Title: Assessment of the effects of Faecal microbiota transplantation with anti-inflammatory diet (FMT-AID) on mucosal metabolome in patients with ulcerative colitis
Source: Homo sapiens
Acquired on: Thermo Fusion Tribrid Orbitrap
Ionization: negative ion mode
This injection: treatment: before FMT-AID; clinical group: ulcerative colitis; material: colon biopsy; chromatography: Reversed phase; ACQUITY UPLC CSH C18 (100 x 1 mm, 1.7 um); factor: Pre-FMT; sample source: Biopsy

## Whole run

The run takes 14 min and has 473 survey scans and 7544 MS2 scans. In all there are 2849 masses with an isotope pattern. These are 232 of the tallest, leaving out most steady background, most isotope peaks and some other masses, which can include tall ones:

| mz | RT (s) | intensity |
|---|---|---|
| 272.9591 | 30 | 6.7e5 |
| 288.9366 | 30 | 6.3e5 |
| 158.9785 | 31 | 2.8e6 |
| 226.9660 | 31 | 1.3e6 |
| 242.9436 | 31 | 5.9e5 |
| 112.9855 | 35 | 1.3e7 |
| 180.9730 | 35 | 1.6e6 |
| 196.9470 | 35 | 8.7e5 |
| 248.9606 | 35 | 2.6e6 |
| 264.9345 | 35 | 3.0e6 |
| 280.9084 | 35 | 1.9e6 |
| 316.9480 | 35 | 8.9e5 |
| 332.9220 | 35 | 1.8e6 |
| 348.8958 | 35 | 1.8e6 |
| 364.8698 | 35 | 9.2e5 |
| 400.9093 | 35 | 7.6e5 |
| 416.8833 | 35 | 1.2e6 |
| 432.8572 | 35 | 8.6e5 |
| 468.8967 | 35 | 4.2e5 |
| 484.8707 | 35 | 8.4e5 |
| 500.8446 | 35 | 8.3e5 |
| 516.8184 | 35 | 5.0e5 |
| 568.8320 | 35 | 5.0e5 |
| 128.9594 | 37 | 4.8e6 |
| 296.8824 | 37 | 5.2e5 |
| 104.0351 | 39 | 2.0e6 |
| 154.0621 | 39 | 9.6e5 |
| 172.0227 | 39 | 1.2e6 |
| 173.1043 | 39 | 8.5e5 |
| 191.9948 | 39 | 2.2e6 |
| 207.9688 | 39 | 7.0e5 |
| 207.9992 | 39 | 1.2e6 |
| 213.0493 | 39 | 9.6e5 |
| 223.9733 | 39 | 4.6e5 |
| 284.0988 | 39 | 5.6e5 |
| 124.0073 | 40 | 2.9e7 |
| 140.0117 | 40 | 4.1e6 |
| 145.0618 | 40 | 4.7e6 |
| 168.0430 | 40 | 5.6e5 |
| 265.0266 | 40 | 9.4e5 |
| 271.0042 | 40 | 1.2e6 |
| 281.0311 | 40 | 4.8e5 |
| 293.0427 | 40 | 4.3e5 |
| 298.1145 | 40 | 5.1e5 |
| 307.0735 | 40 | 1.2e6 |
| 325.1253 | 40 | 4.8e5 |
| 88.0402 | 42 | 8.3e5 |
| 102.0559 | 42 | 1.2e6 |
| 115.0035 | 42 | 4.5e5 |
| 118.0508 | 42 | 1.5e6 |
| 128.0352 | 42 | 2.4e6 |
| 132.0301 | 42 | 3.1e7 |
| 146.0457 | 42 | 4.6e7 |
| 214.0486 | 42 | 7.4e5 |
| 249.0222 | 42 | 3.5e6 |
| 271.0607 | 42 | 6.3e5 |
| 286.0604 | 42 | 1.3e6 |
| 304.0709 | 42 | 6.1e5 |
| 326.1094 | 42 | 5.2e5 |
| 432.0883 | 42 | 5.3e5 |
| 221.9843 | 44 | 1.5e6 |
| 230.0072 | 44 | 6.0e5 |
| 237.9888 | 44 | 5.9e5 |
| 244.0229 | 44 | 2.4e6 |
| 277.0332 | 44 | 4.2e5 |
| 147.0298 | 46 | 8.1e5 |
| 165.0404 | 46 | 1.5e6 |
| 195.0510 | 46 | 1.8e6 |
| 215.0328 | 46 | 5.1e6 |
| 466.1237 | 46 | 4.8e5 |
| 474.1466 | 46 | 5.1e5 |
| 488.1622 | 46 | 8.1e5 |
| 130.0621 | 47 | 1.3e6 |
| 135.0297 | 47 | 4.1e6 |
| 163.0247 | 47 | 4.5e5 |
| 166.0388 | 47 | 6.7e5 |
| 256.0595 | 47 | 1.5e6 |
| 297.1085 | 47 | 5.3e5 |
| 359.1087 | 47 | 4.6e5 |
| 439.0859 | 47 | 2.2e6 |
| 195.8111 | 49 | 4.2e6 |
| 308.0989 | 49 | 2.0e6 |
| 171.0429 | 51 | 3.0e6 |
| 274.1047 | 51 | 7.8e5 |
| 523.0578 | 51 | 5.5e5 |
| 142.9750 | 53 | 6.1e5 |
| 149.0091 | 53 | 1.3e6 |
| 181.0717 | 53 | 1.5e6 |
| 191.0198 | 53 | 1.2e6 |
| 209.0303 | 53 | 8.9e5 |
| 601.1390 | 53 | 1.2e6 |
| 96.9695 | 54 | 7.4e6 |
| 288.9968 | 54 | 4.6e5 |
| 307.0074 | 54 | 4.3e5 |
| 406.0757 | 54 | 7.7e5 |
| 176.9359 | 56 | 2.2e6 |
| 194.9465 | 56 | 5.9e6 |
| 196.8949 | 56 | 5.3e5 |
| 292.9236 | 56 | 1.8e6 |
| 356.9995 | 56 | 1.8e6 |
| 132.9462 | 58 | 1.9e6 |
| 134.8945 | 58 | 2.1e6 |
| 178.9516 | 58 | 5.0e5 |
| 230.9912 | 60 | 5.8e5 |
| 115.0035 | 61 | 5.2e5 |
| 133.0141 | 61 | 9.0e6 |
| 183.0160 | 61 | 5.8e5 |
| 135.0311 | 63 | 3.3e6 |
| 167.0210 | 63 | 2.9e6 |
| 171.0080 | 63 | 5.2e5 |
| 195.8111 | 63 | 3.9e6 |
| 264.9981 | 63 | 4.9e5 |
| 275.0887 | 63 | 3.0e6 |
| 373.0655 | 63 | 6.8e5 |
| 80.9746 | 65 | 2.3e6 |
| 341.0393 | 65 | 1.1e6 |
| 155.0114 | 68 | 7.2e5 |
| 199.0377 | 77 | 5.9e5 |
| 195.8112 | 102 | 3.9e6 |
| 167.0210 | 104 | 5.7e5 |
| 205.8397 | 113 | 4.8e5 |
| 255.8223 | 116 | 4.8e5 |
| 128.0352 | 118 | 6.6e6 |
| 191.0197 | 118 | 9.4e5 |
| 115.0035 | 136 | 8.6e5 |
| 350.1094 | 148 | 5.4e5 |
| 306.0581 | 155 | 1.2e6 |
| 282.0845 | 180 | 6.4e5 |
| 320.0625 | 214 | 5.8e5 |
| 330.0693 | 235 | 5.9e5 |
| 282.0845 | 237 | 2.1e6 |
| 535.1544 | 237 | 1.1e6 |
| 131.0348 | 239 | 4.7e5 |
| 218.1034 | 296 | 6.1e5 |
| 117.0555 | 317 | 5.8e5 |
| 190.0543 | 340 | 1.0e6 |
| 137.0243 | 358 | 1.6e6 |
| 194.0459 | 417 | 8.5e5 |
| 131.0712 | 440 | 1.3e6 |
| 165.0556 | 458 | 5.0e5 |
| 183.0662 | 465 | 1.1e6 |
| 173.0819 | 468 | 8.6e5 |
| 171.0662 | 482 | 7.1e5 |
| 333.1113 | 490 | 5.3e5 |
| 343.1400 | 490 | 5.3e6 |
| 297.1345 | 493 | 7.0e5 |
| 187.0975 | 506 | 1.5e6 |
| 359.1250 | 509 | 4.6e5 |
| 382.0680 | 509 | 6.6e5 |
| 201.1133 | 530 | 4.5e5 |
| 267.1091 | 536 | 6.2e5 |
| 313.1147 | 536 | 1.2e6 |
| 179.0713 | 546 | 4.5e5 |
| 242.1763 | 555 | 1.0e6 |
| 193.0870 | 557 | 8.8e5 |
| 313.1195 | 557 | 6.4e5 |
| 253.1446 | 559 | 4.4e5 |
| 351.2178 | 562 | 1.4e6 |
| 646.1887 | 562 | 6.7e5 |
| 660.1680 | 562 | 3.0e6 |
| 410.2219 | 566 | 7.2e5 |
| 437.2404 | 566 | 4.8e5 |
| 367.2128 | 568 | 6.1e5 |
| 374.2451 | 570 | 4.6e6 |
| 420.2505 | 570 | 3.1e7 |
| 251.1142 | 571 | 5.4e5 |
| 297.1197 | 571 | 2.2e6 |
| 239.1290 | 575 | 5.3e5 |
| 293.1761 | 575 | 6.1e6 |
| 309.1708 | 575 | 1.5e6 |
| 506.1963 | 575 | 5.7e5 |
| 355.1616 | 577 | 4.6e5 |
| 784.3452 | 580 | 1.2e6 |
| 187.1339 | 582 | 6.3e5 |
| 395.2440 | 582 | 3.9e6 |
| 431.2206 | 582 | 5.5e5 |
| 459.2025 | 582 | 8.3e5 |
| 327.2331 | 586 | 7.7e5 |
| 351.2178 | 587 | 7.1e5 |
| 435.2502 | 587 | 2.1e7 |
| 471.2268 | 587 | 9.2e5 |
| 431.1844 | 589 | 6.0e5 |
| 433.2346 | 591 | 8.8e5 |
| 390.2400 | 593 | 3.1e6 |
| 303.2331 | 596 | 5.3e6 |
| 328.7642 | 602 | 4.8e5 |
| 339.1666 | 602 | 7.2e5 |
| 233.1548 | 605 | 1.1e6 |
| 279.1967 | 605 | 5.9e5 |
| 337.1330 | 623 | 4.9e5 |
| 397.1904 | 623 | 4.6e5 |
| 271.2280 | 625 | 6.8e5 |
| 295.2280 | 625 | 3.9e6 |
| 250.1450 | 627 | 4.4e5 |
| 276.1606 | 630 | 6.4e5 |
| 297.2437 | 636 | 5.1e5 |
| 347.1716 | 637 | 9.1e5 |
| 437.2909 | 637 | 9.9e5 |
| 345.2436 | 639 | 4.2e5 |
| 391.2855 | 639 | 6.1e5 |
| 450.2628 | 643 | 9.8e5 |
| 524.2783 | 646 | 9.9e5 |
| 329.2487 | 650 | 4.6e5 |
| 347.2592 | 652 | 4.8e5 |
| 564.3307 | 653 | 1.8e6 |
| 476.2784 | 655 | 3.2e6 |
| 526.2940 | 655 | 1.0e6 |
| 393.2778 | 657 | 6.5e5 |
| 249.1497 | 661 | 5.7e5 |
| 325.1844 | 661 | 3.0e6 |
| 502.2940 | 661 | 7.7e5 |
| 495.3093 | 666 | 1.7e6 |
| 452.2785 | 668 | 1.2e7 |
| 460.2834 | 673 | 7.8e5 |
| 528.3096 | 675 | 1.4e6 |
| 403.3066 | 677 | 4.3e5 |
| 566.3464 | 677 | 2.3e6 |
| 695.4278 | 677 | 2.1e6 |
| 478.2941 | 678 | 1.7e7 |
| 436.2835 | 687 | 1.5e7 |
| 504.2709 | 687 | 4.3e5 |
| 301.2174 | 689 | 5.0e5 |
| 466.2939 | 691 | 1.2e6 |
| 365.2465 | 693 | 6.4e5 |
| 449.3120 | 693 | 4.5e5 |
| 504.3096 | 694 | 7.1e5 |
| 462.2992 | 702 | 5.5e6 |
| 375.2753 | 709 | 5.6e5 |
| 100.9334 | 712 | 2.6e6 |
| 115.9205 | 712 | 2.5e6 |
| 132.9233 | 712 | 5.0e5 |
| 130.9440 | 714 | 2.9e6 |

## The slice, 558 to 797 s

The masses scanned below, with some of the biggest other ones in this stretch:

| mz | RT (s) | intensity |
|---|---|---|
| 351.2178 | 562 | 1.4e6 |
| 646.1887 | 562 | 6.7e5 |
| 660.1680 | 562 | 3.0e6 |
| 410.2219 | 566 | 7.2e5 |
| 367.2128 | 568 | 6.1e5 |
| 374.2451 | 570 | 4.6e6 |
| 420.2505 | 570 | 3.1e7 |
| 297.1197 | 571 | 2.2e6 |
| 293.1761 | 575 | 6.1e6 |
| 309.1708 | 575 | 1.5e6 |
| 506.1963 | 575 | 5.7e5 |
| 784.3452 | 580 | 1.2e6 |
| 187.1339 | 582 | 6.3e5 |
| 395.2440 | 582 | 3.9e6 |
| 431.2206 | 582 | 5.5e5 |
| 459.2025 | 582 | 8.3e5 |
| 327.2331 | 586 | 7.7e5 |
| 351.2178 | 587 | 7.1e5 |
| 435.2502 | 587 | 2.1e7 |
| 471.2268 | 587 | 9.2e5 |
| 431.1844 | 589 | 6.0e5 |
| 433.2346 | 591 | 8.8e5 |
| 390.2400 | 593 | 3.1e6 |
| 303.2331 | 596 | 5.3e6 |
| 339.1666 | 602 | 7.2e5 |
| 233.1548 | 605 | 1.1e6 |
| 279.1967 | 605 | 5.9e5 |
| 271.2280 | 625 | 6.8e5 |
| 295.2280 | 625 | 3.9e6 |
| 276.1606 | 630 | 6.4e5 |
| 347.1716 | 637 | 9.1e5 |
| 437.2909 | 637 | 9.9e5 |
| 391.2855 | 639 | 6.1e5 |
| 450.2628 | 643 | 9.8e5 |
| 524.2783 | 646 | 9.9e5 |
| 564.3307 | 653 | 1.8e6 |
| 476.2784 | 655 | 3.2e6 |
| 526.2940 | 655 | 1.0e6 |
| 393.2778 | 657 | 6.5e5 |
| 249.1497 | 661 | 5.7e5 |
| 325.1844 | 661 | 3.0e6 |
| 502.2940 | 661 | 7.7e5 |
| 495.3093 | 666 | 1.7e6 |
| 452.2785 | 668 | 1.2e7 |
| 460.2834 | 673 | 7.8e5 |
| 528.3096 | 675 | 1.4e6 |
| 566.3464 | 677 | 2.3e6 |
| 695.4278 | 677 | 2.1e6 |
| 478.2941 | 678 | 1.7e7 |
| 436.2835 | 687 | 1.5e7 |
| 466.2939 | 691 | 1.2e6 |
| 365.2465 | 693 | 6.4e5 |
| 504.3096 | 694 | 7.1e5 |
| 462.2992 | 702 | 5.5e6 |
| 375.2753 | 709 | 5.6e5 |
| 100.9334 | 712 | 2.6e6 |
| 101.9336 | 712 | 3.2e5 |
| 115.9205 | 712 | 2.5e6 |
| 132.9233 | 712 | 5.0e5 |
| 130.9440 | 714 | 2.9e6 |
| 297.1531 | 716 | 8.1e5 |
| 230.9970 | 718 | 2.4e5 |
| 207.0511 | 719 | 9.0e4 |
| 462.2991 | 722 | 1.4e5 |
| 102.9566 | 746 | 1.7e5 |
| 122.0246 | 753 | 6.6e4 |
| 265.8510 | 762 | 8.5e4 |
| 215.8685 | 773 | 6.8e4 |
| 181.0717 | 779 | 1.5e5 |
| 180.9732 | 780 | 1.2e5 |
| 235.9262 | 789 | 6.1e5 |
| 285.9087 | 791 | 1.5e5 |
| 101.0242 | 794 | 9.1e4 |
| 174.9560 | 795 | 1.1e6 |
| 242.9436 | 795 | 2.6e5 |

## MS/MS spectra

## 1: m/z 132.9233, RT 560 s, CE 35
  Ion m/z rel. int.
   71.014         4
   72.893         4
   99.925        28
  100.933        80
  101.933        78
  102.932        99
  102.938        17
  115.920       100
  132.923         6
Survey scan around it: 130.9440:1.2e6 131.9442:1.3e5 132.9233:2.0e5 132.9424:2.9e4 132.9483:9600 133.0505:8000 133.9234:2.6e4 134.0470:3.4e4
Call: Likely inorganic or metal-containing ion. (p = 0.80)

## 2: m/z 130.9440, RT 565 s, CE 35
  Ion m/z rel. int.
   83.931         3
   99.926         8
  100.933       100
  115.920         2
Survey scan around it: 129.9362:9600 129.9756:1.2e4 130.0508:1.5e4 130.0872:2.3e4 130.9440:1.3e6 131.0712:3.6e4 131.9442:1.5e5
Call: Likely inorganic or metal-containing ion. (p = 0.80)

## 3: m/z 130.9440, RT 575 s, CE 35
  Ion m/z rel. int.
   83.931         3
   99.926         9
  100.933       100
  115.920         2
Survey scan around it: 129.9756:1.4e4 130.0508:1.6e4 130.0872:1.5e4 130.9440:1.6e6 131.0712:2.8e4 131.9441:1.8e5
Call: Likely inorganic or metal-containing ion. (p = 0.80)

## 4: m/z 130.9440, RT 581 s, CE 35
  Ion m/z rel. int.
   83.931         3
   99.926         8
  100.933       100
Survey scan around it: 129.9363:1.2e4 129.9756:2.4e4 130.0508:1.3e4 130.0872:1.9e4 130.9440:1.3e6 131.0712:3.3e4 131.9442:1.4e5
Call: Likely inorganic or metal-containing ion. (p = 0.80)

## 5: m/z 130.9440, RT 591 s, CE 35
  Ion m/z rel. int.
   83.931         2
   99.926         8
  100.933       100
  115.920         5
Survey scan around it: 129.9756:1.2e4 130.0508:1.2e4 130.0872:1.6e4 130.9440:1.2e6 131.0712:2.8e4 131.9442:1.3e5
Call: Likely inorganic or metal-containing ion. (p = 0.80)

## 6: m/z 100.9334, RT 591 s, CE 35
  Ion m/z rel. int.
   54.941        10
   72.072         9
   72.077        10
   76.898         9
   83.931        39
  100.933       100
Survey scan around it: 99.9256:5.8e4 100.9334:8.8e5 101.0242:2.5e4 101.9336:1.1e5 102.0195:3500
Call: Likely inorganic or metal-containing ion. (p = 0.65)

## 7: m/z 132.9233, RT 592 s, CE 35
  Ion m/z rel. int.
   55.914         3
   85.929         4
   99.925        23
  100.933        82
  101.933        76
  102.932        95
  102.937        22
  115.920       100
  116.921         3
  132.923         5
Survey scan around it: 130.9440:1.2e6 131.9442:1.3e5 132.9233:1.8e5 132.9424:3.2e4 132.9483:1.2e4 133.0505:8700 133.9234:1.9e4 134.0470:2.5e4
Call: Likely inorganic or metal-containing ion. (p = 0.80)

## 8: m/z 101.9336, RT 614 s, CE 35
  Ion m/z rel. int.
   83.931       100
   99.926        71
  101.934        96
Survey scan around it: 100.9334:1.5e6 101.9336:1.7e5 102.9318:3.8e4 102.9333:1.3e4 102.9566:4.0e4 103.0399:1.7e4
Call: Likely inorganic or metal-containing ion. A better scan would help confirm this. (p = 0.78)

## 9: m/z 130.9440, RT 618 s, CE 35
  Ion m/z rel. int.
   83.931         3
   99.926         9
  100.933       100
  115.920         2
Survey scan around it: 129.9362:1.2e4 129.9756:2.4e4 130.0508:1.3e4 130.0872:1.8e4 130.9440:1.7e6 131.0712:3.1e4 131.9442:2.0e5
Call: Likely inorganic or metal-containing ion. (p = 0.80)

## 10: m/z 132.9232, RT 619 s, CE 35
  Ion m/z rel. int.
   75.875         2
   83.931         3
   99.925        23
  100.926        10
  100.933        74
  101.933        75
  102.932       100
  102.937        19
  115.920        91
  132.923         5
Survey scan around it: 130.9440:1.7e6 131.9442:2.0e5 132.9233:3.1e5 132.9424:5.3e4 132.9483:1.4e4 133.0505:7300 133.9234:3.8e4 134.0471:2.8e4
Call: Likely inorganic or metal-containing ion. (p = 0.80)

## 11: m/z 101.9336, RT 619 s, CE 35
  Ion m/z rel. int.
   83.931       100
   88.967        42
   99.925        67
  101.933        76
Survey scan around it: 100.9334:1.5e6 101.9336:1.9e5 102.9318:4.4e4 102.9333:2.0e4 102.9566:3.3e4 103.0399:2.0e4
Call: Likely inorganic or metal-containing ion. A better scan would help confirm this. (p = 0.78)

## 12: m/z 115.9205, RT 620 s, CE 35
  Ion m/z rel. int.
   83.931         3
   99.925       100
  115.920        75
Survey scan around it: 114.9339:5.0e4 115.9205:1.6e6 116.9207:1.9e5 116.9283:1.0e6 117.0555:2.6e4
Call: Likely inorganic or metal-containing ion. A better scan would help confirm this. (p = 0.78)

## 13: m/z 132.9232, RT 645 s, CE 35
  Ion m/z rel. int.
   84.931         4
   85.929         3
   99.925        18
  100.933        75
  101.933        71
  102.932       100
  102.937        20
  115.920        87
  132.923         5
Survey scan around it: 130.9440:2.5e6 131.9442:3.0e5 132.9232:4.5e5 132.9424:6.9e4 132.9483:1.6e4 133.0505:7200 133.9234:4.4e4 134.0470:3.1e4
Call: Likely inorganic or metal-containing ion. (p = 0.80)

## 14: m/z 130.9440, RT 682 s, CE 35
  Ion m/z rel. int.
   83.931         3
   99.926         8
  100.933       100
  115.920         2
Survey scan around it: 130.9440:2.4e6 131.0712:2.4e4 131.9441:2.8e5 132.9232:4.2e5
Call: Likely inorganic or metal-containing ion. (p = 0.80)

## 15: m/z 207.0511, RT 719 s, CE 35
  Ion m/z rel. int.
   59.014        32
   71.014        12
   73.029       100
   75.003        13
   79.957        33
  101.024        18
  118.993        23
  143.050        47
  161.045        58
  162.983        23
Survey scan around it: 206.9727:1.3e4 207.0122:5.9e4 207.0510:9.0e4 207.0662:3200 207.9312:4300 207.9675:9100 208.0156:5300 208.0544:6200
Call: Ion formula C7H11O7-; adduct and structure open. (p = 1.00).
Peak assignments: m/z 59.014 C2H3O2- | m/z 71.014 C3H3O2- | m/z 73.029 C3H5O2- | m/z 101.024 C4H5O3- | m/z 161.045 C6H9O5-

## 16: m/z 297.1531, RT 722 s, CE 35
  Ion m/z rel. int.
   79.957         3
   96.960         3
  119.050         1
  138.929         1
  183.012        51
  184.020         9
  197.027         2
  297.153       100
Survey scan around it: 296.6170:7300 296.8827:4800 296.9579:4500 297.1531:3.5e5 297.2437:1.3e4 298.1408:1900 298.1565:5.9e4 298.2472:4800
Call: C16H25O3S-; most likely C16H26O3S as [M-H]-. No structure assigned. (p = 0.98). Likely class: Benzene and substituted derivatives.
Structure candidates for C16H26O3S [M-H]-, most likely first: 4-decan-3-ylbenzenesulfonic acid, CCCCCCCC(CC)c1ccc(S(=O)(=O)O)cc1, p=0.18 | 4-decan-2-ylbenzenesulfonic acid, CCCCCCCCC(C)c1ccc(S(=O)(=O)O)cc1, p=0.07 | 4-decylbenzenesulfonic acid, CCCCCCCCCCc1ccc(S(=O)(=O)O)cc1, p=0.05 | 4-decan-5-ylbenzenesulfonic acid, CCCCCC(CCCC)c1ccc(S(=O)(=O)O)cc1, p=0.04 | C10-LAS, CCCCCCC(CCC)c1ccc(S(=O)(=O)O)cc1, p=0.04 | something else, p=0.62
Peak assignments: m/z 183.012 C8H7O3S- | m/z 184.020 C8H8O3S-• | m/z 297.153 C16H25O3S- (precursor)

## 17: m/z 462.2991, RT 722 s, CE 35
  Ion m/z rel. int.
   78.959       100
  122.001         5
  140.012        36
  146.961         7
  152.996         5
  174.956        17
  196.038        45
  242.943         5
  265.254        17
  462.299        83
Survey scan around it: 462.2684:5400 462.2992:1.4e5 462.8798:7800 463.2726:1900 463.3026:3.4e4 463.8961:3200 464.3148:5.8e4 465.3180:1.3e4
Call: C23H45NO6P-; most likely C23H46NO6P as [M-H]-. No structure assigned. (p = 0.98).
Peak assignments: m/z 78.959 O3P- | m/z 122.001 C2H5NO3P- | m/z 140.012 C2H7NO4P- | m/z 152.996 C3H6O5P- | m/z 196.038 C5H11NO5P- | m/z 265.254 C18H33O- | m/z 462.299 C23H45NO6P- (precursor)

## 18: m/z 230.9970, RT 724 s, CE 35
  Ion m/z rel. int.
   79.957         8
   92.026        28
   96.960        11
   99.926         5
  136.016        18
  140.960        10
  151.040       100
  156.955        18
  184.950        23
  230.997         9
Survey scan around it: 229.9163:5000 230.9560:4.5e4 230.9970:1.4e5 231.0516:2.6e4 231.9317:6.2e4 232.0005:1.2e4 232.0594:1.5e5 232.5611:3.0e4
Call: C8H7O6S-; most likely C8H8O6S as [M-H]-. No structure assigned. (p = 0.99).
Structure candidates for C8H8O6S [M-H]-, most likely first: methyl-4-hydroxybenzoate O-sulfate, COC(=O)c1ccc(OS(=O)(=O)O)cc1, p=0.27 | Vanillin-4-sulfate, COc1cc(C=O)ccc1OS(=O)(=O)O, p=0.04 | COC(=O)c1cccc(OS(=O)(=O)O)c1 (in silico), p=0.04 | something else, p=0.65
Peak assignments: m/z 92.026 C6H4O-• | m/z 96.960 HO4S- | m/z 136.016 C7H4O3-• | m/z 151.040 C8H7O3- | m/z 230.997 C8H7O6S- (precursor)

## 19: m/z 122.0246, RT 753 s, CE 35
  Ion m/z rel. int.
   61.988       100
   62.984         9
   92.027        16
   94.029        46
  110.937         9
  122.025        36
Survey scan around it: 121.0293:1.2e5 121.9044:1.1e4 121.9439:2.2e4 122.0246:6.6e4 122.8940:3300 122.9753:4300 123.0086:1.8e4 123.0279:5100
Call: Tentative composition C6H4NO2-. This spectrum alone may not be enough to confirm it.

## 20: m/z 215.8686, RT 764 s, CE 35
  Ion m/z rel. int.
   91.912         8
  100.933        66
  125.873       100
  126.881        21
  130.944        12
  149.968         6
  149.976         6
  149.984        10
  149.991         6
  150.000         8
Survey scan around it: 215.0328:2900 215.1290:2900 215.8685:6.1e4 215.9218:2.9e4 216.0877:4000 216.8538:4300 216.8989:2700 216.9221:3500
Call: Likely inorganic or metal-containing ion. (p = 0.80)

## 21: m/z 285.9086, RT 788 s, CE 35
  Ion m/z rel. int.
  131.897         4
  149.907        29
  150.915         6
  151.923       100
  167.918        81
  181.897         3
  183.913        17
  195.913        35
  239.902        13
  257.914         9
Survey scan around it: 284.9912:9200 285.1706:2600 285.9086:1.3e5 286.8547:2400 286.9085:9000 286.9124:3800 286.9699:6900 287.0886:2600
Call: Likely inorganic or metal-containing ion. (p = 0.80)

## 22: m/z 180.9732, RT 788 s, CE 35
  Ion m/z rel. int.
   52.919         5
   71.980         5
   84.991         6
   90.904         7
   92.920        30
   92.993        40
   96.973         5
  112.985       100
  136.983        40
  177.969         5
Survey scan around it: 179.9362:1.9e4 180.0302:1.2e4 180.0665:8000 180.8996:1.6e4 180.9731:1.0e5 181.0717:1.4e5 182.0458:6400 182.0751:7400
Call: Tentative composition C3HF3NaO4-. This ion alone may not settle the call. (p = 0.83) The spectrum may be mixed.
Peak assignments: m/z 84.991 CF3O- | m/z 112.985 C2F3O2- | m/z 136.983 C2HF3NaO2-

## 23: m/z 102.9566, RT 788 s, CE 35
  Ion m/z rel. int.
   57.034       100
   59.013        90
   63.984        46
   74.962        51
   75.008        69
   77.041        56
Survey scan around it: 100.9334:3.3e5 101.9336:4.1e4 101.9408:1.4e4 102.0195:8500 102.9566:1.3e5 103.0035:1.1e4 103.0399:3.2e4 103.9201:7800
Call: Likely inorganic or metal-containing ion. A better scan would help confirm this. (p = 0.73)

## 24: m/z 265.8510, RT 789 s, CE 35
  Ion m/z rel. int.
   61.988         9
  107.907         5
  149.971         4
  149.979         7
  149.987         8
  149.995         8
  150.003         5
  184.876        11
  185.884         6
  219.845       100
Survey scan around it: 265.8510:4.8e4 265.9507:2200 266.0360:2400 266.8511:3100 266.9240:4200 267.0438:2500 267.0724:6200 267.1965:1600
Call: Likely inorganic or metal-containing ion. (p = 0.80)

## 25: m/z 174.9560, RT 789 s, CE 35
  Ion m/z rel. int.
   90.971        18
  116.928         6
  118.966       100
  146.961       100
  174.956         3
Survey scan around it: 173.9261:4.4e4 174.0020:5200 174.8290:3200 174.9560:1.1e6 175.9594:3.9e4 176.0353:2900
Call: Likely calcium adduct ion: CaC3H3O6-. (p = 0.89)

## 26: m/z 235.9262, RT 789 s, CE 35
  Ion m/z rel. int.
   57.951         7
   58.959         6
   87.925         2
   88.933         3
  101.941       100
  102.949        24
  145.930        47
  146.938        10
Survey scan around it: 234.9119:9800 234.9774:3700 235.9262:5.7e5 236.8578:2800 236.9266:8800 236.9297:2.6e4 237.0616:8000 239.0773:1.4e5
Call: Likely inorganic or metal-containing ion. (p = 0.80)

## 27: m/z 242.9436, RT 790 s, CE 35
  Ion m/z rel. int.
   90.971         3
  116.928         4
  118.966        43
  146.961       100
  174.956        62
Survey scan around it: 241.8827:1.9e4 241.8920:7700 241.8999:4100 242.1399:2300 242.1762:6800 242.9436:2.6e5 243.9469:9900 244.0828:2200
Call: Likely inorganic or metal-containing ion. (p = 0.80)

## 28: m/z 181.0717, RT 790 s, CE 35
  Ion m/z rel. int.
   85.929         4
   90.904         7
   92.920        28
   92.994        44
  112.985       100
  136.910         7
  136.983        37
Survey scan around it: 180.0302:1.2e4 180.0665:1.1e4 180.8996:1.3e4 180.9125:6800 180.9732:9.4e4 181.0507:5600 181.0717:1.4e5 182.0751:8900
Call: Tentative composition C6H13O6-. Much of the strong signal is not assigned to this ion.

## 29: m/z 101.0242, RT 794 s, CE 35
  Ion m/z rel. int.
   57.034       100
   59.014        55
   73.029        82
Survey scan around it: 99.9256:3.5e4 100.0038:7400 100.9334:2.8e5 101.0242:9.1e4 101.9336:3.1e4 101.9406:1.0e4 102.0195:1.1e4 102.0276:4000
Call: Ion formula C4H5O3-; adduct and structure open. May be an in-source fragment. (p = 0.95).
Peak assignments: m/z 57.034 C3H5O- | m/z 59.014 C2H3O2- | m/z 73.029 C3H5O2-

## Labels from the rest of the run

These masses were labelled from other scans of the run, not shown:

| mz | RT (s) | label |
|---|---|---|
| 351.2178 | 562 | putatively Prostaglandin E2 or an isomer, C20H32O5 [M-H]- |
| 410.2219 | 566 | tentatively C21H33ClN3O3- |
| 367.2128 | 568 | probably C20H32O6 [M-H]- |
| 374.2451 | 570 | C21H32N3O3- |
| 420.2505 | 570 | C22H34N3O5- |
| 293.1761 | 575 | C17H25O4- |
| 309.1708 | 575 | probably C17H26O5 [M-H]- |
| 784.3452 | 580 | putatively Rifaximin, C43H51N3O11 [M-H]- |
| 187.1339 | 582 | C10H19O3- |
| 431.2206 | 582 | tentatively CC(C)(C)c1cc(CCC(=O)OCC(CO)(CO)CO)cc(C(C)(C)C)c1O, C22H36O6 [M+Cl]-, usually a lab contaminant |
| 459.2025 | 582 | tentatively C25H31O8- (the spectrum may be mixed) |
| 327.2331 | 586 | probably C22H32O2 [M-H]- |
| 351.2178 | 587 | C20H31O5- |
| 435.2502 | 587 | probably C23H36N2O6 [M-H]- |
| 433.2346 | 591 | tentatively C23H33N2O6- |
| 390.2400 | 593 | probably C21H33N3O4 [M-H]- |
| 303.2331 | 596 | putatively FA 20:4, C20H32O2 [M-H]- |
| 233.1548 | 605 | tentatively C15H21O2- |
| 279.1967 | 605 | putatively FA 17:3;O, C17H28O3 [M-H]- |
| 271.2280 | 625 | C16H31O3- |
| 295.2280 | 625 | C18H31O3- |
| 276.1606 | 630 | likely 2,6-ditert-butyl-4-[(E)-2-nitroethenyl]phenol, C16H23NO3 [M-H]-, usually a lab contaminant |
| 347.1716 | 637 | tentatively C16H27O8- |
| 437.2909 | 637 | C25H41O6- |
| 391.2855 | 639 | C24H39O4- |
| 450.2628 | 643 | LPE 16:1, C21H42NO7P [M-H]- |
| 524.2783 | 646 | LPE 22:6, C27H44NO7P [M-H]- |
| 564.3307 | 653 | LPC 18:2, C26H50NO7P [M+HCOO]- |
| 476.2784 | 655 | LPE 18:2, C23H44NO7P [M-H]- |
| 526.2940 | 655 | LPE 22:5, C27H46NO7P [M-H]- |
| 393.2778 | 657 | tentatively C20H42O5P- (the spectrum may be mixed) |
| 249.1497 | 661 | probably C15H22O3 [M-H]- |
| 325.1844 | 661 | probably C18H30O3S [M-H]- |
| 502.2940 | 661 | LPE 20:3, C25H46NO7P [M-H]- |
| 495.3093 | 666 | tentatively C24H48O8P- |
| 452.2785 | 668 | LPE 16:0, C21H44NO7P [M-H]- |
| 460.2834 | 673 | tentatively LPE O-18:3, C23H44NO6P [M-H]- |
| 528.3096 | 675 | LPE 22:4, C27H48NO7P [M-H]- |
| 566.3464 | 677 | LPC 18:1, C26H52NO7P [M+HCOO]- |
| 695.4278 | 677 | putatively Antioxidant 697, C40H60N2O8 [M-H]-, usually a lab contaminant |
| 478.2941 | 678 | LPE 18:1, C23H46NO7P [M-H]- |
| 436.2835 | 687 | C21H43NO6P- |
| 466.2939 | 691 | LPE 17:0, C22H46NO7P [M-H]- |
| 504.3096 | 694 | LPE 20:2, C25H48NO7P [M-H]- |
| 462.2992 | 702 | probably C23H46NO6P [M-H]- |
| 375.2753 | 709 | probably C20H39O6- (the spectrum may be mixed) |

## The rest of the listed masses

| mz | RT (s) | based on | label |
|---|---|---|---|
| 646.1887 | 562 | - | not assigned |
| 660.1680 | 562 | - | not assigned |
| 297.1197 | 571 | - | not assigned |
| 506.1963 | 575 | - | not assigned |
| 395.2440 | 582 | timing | probably [M-H]- of the molecule that gives 431.2206 (C22H36O6), usually a lab contaminant |
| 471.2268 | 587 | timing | probably [M+Cl]- of the molecule that gives 435.2502 (C23H36N2O6) |
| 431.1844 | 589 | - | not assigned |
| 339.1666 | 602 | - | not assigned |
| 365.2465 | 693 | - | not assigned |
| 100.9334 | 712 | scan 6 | probably an inorganic or metal-containing ion |
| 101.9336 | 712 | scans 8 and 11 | probably an inorganic or metal-containing ion |
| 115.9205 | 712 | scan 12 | probably an inorganic or metal-containing ion |
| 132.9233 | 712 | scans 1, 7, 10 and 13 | probably an inorganic or metal-containing ion |
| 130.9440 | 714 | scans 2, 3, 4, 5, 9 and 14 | probably an inorganic or metal-containing ion |
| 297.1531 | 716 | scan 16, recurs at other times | probably C16H26O3S [M-H]- (perhaps background, or a peak's tail) |
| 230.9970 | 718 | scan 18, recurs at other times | probably C8H8O6S [M-H]- (perhaps background, or a peak's tail) |
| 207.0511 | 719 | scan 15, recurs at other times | C7H11O7- (perhaps background, or a peak's tail) |
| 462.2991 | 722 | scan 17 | probably C23H46NO6P [M-H]- |
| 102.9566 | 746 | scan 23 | probably an inorganic or metal-containing ion |
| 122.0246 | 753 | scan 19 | tentatively C6H4NO2- |
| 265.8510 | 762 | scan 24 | probably an inorganic or metal-containing ion |
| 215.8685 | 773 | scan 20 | probably an inorganic or metal-containing ion |
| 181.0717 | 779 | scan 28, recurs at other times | tentatively C6H13O6- (the spectrum may be mixed) (perhaps background, or a peak's tail) |
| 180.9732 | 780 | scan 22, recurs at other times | tentatively C3HF3NaO4- (the spectrum may be mixed) (perhaps background, or a peak's tail) |
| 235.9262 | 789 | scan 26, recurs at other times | probably an inorganic or metal-containing ion (perhaps background, or a peak's tail) |
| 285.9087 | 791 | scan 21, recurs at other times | probably an inorganic or metal-containing ion (perhaps background, or a peak's tail) |
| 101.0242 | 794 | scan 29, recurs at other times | probably C4H5O3- (perhaps background, or a peak's tail) |
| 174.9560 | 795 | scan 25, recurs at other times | probably a calcium adduct ion (perhaps background, or a peak's tail) |
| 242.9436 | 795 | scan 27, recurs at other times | probably an inorganic or metal-containing ion (perhaps background, or a peak's tail) |

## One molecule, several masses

- At 582 s, 2 masses probably come from one molecule, tentatively CC(C)(C)c1cc(CCC(=O)OCC(CO)(CO)CO)cc(C(C)(C)C)c1O (C22H36O6), usually a lab contaminant: 431.2206 [M+Cl]- and 395.2440 [M-H]-.
- At 587 s, 2 masses probably come from one molecule, C23H36N2O6: 435.2502 [M-H]- and 471.2268 [M+Cl]-.